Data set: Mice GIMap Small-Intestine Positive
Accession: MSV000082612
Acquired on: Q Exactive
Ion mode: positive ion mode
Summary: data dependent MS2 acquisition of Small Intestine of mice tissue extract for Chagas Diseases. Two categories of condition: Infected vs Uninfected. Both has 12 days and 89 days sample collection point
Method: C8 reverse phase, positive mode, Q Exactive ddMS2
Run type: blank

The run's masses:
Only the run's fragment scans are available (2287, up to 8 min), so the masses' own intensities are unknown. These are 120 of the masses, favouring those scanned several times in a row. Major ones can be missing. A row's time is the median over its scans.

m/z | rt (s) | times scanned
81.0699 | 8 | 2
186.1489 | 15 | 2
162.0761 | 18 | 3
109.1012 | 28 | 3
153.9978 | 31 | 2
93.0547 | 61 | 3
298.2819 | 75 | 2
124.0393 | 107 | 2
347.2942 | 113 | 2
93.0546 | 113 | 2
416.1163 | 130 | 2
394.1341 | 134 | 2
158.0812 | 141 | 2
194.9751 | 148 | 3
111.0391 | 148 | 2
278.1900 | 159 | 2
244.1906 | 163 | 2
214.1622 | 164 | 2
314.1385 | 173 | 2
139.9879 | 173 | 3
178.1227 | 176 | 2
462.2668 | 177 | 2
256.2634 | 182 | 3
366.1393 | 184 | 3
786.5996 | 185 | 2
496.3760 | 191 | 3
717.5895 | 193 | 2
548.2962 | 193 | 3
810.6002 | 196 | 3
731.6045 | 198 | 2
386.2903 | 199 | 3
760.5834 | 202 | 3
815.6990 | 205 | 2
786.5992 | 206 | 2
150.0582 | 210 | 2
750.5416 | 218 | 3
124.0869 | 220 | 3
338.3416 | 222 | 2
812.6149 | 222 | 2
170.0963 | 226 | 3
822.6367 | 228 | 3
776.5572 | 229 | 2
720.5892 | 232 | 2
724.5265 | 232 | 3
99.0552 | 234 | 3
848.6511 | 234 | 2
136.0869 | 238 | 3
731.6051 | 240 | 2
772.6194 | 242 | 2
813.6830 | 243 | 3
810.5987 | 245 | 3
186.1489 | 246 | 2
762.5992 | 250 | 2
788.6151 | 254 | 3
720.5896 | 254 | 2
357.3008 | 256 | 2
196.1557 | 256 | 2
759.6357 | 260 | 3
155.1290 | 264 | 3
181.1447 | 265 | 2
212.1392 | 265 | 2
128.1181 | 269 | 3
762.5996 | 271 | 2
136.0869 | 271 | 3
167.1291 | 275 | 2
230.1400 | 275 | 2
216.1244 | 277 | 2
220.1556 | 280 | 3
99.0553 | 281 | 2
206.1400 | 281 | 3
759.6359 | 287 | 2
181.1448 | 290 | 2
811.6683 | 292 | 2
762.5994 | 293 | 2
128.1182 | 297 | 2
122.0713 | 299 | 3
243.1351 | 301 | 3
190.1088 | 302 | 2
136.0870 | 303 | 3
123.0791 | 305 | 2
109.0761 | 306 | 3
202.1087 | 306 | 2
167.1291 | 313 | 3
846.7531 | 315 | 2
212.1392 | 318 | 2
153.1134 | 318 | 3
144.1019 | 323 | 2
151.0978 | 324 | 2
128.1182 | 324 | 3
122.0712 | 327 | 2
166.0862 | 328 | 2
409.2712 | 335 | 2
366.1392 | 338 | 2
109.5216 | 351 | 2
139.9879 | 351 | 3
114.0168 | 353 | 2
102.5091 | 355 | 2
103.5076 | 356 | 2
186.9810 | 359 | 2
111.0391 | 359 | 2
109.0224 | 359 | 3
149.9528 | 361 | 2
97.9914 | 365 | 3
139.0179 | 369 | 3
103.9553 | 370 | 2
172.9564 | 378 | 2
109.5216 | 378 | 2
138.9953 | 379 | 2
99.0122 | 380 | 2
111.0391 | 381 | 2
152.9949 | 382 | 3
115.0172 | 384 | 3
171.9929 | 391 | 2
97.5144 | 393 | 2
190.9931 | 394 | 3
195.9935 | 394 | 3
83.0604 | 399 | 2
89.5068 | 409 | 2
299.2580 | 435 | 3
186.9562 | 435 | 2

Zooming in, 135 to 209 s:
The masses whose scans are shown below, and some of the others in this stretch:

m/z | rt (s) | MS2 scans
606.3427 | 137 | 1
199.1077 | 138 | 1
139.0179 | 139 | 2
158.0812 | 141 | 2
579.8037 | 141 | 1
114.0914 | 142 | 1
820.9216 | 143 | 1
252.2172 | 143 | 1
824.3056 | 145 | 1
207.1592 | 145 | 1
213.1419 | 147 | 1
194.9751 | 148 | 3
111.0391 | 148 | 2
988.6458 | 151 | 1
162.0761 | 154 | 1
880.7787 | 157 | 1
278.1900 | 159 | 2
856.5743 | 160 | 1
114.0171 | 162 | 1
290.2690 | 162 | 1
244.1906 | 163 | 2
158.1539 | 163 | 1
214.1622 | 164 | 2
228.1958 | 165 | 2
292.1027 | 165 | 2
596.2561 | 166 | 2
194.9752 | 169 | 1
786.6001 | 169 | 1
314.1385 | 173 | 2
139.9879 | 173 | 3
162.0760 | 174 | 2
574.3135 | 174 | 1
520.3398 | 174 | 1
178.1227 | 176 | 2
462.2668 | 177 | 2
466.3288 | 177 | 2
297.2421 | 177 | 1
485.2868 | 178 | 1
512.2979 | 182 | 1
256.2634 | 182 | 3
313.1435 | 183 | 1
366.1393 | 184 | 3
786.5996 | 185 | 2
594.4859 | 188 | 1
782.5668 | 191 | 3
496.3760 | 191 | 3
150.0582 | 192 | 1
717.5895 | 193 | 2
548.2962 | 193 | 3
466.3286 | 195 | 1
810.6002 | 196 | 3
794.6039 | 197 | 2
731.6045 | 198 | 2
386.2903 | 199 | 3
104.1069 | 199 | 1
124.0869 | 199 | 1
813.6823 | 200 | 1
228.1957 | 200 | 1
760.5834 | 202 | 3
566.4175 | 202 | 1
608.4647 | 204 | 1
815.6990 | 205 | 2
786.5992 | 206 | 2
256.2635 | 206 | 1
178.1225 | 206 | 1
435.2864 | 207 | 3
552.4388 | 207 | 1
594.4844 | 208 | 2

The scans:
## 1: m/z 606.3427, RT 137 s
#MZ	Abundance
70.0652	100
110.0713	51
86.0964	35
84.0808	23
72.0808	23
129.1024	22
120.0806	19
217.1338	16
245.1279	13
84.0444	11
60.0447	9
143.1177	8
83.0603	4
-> Fragments with one fitting formula: 143.1177 C7H15N2O+, 129.1024 C6H13N2O+, 120.0806 C8H10N+, 110.0713 C5H8N3+, 86.0964 C5H12N+, 84.0808 C5H10N+, 84.0444 C4H6NO+, 72.0808 C4H10N+, 70.0652 C4H8N+, 60.0447 C2H6NO+.

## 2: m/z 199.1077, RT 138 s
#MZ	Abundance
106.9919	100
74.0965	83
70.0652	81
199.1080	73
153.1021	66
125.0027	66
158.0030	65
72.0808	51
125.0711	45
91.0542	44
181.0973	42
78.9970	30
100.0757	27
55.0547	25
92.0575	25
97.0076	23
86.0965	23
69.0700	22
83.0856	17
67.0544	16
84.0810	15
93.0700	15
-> The ion is C9H15N2O3+. (p = 0.99).
Peak formulas, by exact mass:
55.0547 = C4H7+
67.0544 = C5H7+
69.0700 = C5H9+
70.0652 = C4H8N+
72.0808 = C4H10N+
74.0965 = C4H12N+
83.0856 = C6H11+
84.0810 = C5H10N+
86.0965 = C5H12N+
91.0542 = C7H7+
93.0700 = C7H9+
100.0757 = C5H10NO+ (loss of C4H5NO2)
125.0711 = C6H9N2O+ (loss of C3H6O2)
153.1021 = C8H13N2O+ (loss of CH2O2)
181.0973 = C9H13N2O2+ (loss of H2O)
199.1080 = C9H15N2O3+ precursor
Possible structures for C9H14N2O3 [M+H]+ (probability):
O=C1NC(CCO)C(=O)N2CCCC12: 13%
CN1C(=O)C2CCCN2C(=O)C1(C)O: 9%
none of these: 78%

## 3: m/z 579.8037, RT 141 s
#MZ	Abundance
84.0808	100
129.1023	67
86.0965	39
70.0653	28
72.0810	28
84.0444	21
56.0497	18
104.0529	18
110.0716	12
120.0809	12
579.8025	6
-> Fragments with one fitting formula: 129.1023 C6H13N2O+, 120.0809 C8H10N+, 110.0716 C5H8N3+, 86.0965 C5H12N+, 84.0808 C5H10N+, 84.0444 C4H6NO+, 72.0810 C4H10N+, 70.0653 C4H8N+, 56.0497 C3H6N+.

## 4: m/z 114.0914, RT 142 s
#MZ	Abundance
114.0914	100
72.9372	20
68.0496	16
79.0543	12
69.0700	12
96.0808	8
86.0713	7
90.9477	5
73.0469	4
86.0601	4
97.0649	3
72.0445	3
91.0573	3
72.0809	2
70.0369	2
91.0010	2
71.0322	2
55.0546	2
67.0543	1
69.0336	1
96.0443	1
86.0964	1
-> The ion is C6H12NO+. May be an in-source fragment. (p = 1.00).
Peak formulas, by exact mass:
55.0546 = C4H7+ (loss of C2H5NO)
67.0543 = C5H7+ (loss of CH5NO)
68.0496 = C4H6N+ (loss of C2H6O)
69.0336 = C4H5O+ (loss of C2H7N)
69.0700 = C5H9+ (loss of CH3NO)
72.0445 = C3H6NO+ (loss of C3H6)
72.0809 = C4H10N+ (loss of C2H2O)
79.0543 = C6H7+ (loss of H2O + NH3)
86.0601 = C4H8NO+ (loss of C2H4)
86.0964 = C5H12N+ (loss of CO)
96.0808 = C6H10N+ (loss of H2O)
97.0649 = C6H9O+ (loss of NH3)
114.0914 = C6H12NO+ precursor

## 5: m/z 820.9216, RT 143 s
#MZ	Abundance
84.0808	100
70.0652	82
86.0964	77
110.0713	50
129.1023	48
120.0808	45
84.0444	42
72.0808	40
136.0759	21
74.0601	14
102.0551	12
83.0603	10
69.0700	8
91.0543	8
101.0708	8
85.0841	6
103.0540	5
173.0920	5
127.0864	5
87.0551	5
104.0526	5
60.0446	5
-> Fragments with one fitting formula: 173.0920 C7H13N2O3+, 136.0759 C8H10NO+, 129.1023 C6H13N2O+, 127.0864 C6H11N2O+, 120.0808 C8H10N+, 110.0713 C5H8N3+, 103.0540 C8H7+, 102.0551 C4H8NO2+, 101.0708 C4H9N2O+, 91.0543 C7H7+, 87.0551 C3H7N2O+, 86.0964 C5H12N+, 84.0808 C5H10N+, 84.0444 C4H6NO+, 83.0603 C4H7N2+, 74.0601 C3H8NO+, 72.0808 C4H10N+, 70.0652 C4H8N+, 69.0700 C5H9+.

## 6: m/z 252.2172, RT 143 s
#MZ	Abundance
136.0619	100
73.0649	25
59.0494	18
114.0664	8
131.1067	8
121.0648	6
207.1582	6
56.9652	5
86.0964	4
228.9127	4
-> C12H30NO4+; most likely C12H26O4 as [M+NH4]+. No structure assigned.

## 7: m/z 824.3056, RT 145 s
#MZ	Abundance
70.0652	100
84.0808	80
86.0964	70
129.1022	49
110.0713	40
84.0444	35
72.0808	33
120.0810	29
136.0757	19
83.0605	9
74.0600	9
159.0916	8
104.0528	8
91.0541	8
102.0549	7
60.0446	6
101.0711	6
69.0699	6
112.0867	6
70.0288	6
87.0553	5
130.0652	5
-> Fragments with one fitting formula: 159.0916 C10H11N2+, 136.0757 C8H10NO+, 129.1022 C6H13N2O+, 120.0810 C8H10N+, 112.0867 C5H10N3+, 110.0713 C5H8N3+, 102.0549 C4H8NO2+, 101.0711 C4H9N2O+, 91.0541 C7H7+, 87.0553 C3H7N2O+, 86.0964 C5H12N+, 84.0808 C5H10N+, 84.0444 C4H6NO+, 83.0605 C4H7N2+, 74.0600 C3H8NO+, 72.0808 C4H10N+, 70.0652 C4H8N+, 70.0288 C3H4NO+, 69.0699 C5H9+, 60.0446 C2H6NO+.

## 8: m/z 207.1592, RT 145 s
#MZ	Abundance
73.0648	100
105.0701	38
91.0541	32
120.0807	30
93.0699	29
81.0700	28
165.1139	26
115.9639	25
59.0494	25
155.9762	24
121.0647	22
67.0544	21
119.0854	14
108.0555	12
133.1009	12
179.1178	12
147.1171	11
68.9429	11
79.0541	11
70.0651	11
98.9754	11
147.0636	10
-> Fragments with one fitting formula: 165.1139 C8H13N4+, 120.0807 C8H10N+, 108.0555 C5H6N3+, 73.0648 C4H9O+, 70.0651 C4H8N+, 59.0494 C3H7O+.

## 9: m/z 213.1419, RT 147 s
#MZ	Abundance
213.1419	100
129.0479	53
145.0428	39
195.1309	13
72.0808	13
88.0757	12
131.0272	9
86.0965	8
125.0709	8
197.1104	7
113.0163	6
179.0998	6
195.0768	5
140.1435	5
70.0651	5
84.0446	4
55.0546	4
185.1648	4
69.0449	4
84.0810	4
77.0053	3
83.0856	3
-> Precursor loses H2O to 195.1309. Fragments with one fitting formula: 140.1435 C9H18N+, 86.0965 C5H12N+, 84.0810 C5H10N+, 83.0856 C6H11+, 72.0808 C4H10N+, 70.0651 C4H8N+, 69.0449 C3H5N2+, 55.0546 C4H7+.

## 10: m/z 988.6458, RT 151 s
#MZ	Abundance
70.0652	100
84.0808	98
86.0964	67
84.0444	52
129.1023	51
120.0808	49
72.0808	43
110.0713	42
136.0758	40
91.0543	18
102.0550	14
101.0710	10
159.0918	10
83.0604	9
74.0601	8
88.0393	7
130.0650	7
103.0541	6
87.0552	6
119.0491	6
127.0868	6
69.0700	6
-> Fragments with one fitting formula: 159.0918 C10H11N2+, 136.0758 C8H10NO+, 130.0650 C9H8N+, 129.1023 C6H13N2O+, 127.0868 C6H11N2O+, 120.0808 C8H10N+, 110.0713 C5H8N3+, 103.0541 C8H7+, 102.0550 C4H8NO2+, 101.0710 C4H9N2O+, 91.0543 C7H7+, 88.0393 C3H6NO2+, 87.0552 C3H7N2O+, 86.0964 C5H12N+, 84.0808 C5H10N+, 84.0444 C4H6NO+, 83.0604 C4H7N2+, 74.0601 C3H8NO+, 72.0808 C4H10N+, 70.0652 C4H8N+, 69.0700 C5H9+.

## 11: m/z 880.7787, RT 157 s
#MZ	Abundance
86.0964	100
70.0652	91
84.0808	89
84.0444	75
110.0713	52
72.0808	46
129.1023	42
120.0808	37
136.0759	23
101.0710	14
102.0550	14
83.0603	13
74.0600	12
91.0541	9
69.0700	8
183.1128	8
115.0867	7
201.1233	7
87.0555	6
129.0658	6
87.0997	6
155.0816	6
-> Fragments with one fitting formula: 155.0816 C7H11N2O2+, 136.0759 C8H10NO+, 129.1023 C6H13N2O+, 129.0658 C5H9N2O2+, 120.0808 C8H10N+, 115.0867 C5H11N2O+, 110.0713 C5H8N3+, 102.0550 C4H8NO2+, 101.0710 C4H9N2O+, 91.0541 C7H7+, 87.0555 C3H7N2O+, 86.0964 C5H12N+, 84.0808 C5H10N+, 84.0444 C4H6NO+, 83.0603 C4H7N2+, 74.0600 C3H8NO+, 72.0808 C4H10N+, 70.0652 C4H8N+, 69.0700 C5H9+.

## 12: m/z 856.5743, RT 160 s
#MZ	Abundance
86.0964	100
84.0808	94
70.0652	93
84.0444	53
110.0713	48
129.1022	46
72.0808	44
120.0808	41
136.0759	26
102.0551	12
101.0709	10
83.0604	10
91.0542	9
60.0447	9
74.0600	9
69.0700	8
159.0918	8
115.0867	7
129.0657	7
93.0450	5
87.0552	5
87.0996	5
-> Fragments with one fitting formula: 159.0918 C10H11N2+, 136.0759 C8H10NO+, 129.1022 C6H13N2O+, 129.0657 C5H9N2O2+, 120.0808 C8H10N+, 115.0867 C5H11N2O+, 110.0713 C5H8N3+, 102.0551 C4H8NO2+, 101.0709 C4H9N2O+, 93.0450 C5H5N2+, 91.0542 C7H7+, 87.0552 C3H7N2O+, 86.0964 C5H12N+, 84.0808 C5H10N+, 84.0444 C4H6NO+, 83.0604 C4H7N2+, 74.0600 C3H8NO+, 72.0808 C4H10N+, 70.0652 C4H8N+, 69.0700 C5H9+, 60.0447 C2H6NO+.

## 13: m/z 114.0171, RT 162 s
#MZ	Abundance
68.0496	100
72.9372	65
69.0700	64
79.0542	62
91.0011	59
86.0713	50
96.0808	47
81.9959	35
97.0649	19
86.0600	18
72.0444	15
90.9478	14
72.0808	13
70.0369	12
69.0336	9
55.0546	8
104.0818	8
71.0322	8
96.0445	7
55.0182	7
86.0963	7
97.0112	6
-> Fragments with one fitting formula: 55.0182 C3H3O+.

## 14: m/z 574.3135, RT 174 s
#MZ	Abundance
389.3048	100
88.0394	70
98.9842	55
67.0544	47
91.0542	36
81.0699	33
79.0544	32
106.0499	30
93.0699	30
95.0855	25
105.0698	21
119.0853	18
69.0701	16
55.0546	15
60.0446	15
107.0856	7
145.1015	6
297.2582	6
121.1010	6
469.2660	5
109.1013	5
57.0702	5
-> Tentatively the lipid LPS 22:4 (C28H48NO9P, [M+H]+). (p = 0.67).
Peak formulas, by exact mass:
55.0546 = C4H7+
57.0702 = C4H9+
60.0446 = C2H6NO+
67.0544 = C5H7+
69.0701 = C5H9+
79.0544 = C6H7+
81.0699 = C6H9+
88.0394 = C3H6NO2+
91.0542 = C7H7+
93.0699 = C7H9+
95.0855 = C7H11+
98.9842 = H4O4P+
105.0698 = C8H9+
106.0499 = C3H8NO3+
107.0856 = C8H11+
109.1013 = C8H13+
119.0853 = C9H11+
121.1010 = C9H13+
145.1015 = C11H13+
297.2582 = C22H33+
389.3048 = C25H41O3+

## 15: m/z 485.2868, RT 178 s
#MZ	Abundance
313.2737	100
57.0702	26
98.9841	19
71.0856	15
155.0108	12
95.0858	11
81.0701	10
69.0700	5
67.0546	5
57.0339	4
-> Tentatively the lipid LPG 16:0 (C22H45O9P, [M+H]+). (p = 0.67).
Peak formulas, by exact mass:
57.0339 = C3H5O+
57.0702 = C4H9+
67.0546 = C5H7+
69.0700 = C5H9+
71.0856 = C5H11+
81.0701 = C6H9+
95.0858 = C7H11+
98.9841 = H4O4P+
155.0108 = C3H8O5P+
313.2737 = C19H37O3+

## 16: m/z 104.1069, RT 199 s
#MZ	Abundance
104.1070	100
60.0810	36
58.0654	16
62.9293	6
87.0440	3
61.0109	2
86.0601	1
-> The ion is C5H14NO+. (p = 1.00). Likely class: Organonitrogen compounds. May be an in-source fragment.
Peak formulas, by exact mass:
58.0654 = C3H8N+ (loss of C2H6O)
60.0810 = C3H10N+ (loss of C2H4O)
104.1070 = C5H14NO+ precursor

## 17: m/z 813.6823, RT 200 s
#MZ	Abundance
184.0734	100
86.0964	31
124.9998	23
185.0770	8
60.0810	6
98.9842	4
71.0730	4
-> sphingomyelin; SM 42:2;O2; C47H93N2O6P; [M+H]+.
Peak formulas, by exact mass:
60.0810 = C3H10N+
86.0964 = C5H12N+
98.9842 = H4O4P+
124.9998 = C2H6O4P+
184.0734 = C5H15NO4P+

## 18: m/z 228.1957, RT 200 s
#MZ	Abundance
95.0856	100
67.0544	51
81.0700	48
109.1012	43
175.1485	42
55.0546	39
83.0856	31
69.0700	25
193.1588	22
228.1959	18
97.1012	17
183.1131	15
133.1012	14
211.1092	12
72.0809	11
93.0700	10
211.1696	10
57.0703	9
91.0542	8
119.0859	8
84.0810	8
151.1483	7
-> The ion is C13H26NO2+. (p = 0.99).
Peak formulas, by exact mass:
55.0546 = C4H7+
57.0703 = C4H9+
67.0544 = C5H7+
69.0700 = C5H9+
81.0700 = C6H9+
83.0856 = C6H11+
91.0542 = C7H7+
93.0700 = C7H9+
95.0856 = C7H11+
97.1012 = C7H13+
109.1012 = C8H13+
119.0859 = C9H11+
133.1012 = C10H13+
151.1483 = C11H19+ (loss of C2H7NO2)
175.1485 = C13H19+ (loss of 2 H2O + NH3)
193.1588 = C13H21O+ (loss of H2O + NH3)
211.1696 = C13H23O2+ (loss of NH3)
228.1959 = C13H26NO2+ precursor

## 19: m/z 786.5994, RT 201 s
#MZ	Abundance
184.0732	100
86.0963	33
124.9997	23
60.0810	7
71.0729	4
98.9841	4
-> Fragments are those of a phosphatidylcholine. Mass fits PC 36:2, C44H84NO8P, as [M+H]+.
Peak formulas, by exact mass:
60.0810 = C3H10N+
86.0963 = C5H12N+
98.9841 = H4O4P+
124.9997 = C2H6O4P+
184.0732 = C5H15NO4P+

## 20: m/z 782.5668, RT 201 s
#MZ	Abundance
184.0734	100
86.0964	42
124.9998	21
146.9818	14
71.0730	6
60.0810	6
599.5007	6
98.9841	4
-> The ion is C42H82NNaO8P+. (p = 0.95). Likely class: Glycerophospholipids.
Peak formulas, by exact mass:
60.0810 = C3H10N+
86.0964 = C5H12N+
146.9818 = C2H5NaO4P+
599.5007 = C37H68NaO4+

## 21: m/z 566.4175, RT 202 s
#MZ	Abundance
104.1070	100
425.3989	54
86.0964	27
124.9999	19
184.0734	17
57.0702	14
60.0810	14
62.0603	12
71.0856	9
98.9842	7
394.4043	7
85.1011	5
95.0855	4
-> The ion is C29H61NO7P+. (p = 0.99). Likely class: Glycerophospholipids.
Peak formulas, by exact mass:
57.0702 = C4H9+
60.0810 = C3H10N+
62.0603 = C2H8NO+
71.0856 = C5H11+
85.1011 = C6H13+
86.0964 = C5H12N+
95.0855 = C7H11+
98.9842 = H4O4P+
104.1070 = C5H14NO+
124.9999 = C2H6O4P+
184.0734 = C5H15NO4P+
394.4043 = C26H52NO+
425.3989 = C27H53O3+

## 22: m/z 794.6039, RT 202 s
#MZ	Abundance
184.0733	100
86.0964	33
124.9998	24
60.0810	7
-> [M+H]+ of PC O-38:5, C46H84NO7P (rule-based lipid annotation).
Peak formulas, by exact mass:
60.0810 = C3H10N+
86.0964 = C5H12N+
124.9998 = C2H6O4P+
184.0733 = C5H15NO4P+

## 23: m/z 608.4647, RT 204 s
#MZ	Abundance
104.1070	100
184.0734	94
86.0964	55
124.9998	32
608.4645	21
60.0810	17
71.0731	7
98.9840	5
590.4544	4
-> [M+H]+ of LPC 24:0, C32H66NO7P (rule-based lipid annotation).
Peak formulas, by exact mass:
60.0810 = C3H10N+
86.0964 = C5H12N+
98.9840 = H4O4P+
104.1070 = C5H14NO+
124.9998 = C2H6O4P+
184.0734 = C5H15NO4P+
590.4544 = C32H65NO6P+ (loss of H2O)
608.4645 = C32H67NO7P+ precursor

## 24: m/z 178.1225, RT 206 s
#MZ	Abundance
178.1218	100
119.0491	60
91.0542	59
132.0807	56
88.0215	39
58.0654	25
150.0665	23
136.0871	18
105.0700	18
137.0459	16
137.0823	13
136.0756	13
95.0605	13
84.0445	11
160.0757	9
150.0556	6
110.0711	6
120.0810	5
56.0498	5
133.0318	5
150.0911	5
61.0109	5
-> The ion is C11H16NO+. (p = 0.96).
Peak formulas, by exact mass:
56.0498 = C3H6N+
58.0654 = C3H8N+
84.0445 = C4H6NO+ (loss of C7H10)
91.0542 = C7H7+ (loss of C4H9NO)
105.0700 = C8H9+ (loss of C3H7NO)
119.0491 = C8H7O+ (loss of C3H9N)
120.0810 = C8H10N+ (loss of C3H6O)
132.0807 = C9H10N+ (loss of C2H6O)
136.0756 = C8H10NO+ (loss of C3H6)
150.0911 = C9H12NO+ (loss of C2H4)
178.1218 = C11H16NO+ precursor

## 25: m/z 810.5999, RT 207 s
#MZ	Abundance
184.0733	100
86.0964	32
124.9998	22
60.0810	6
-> [M+H]+ of PC 38:4, C46H84NO8P (rule-based lipid annotation).
Peak formulas, by exact mass:
60.0810 = C3H10N+
86.0964 = C5H12N+
124.9998 = C2H6O4P+
184.0733 = C5H15NO4P+

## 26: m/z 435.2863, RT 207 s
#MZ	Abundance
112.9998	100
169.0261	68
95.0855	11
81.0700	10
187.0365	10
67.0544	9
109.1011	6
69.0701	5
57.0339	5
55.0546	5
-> C22H44O6P+; most likely C22H43O6P as [M+H]+. No structure assigned. (p = 0.98).
Peak formulas, by exact mass:
55.0546 = C4H7+
57.0339 = C3H5O+
67.0544 = C5H7+
69.0701 = C5H9+
81.0700 = C6H9+
95.0855 = C7H11+
109.1011 = C8H13+
112.9998 = CH6O4P+
169.0261 = C4H10O5P+
187.0365 = C4H12O6P+
Possible structures for C22H43O6P [M+H]+ (probability):
CCCCCCCCC=CCCCCCCC=COCC(O)COP(=O)(O)OC (in silico): 15%
none of these: 85%

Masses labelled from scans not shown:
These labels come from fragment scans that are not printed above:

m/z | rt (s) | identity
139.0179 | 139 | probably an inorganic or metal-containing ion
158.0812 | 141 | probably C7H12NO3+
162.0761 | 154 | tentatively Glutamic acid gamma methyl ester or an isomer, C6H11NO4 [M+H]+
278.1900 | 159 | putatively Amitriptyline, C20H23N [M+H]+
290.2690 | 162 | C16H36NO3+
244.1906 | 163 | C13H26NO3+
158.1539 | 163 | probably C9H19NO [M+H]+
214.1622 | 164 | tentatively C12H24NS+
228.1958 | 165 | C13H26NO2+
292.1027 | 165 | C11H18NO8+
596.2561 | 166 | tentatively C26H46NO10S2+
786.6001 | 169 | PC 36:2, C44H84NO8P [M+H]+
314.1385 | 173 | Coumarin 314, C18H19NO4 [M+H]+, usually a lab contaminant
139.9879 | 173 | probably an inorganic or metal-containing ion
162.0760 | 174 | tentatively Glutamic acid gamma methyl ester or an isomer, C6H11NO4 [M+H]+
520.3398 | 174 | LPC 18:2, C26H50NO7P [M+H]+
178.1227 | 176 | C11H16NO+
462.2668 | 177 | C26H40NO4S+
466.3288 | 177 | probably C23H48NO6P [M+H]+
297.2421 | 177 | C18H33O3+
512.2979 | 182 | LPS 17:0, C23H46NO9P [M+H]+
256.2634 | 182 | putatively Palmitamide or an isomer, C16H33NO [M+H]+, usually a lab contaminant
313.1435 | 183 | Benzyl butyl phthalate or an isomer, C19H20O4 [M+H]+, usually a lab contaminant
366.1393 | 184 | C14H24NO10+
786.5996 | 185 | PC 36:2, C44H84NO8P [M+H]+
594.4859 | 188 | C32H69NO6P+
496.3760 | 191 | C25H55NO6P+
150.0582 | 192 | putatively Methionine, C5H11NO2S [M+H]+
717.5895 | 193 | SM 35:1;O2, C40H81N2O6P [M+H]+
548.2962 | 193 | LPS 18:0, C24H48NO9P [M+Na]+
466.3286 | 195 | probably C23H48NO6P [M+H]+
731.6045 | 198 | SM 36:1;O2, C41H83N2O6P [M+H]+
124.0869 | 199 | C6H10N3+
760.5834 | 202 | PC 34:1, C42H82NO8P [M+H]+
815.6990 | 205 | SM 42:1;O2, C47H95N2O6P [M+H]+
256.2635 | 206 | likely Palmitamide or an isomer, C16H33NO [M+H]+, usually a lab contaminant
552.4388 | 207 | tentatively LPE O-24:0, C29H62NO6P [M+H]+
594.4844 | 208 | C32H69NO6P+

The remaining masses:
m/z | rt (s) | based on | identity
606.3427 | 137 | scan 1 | unknown
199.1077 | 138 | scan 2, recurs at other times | C9H15N2O3+ (perhaps background, or a peak's tail)
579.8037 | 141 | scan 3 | unknown
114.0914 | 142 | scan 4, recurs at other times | C6H12NO+ (perhaps background, or a peak's tail)
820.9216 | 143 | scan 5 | unknown
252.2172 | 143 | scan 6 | probably C12H26O4 [M+NH4]+
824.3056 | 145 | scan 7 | unknown
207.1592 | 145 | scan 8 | unknown
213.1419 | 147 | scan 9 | unknown
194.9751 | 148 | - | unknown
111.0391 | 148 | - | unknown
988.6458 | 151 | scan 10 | unknown
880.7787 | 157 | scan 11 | unknown
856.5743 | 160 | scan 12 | unknown
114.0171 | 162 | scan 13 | unknown
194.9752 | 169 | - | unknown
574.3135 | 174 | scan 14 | tentatively LPS 22:4, C28H48NO9P [M+H]+
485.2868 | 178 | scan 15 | tentatively LPG 16:0, C22H45O9P [M+H]+
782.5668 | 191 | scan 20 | C42H82NNaO8P+
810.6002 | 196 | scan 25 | PC 38:4, C46H84NO8P [M+H]+
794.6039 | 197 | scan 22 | PC O-38:5, C46H84NO7P [M+H]+
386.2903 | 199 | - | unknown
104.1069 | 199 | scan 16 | C5H14NO+
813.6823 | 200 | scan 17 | SM 42:2;O2, C47H93N2O6P [M+H]+
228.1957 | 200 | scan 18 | C13H26NO2+
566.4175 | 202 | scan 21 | C29H61NO7P+
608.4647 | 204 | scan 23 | LPC 24:0, C32H66NO7P [M+H]+
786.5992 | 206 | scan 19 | PC 36:2, C44H84NO8P [M+H]+
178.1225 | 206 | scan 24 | C11H16NO+
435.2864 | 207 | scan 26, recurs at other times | probably C22H43O6P [M+H]+ (perhaps background, or a peak's tail)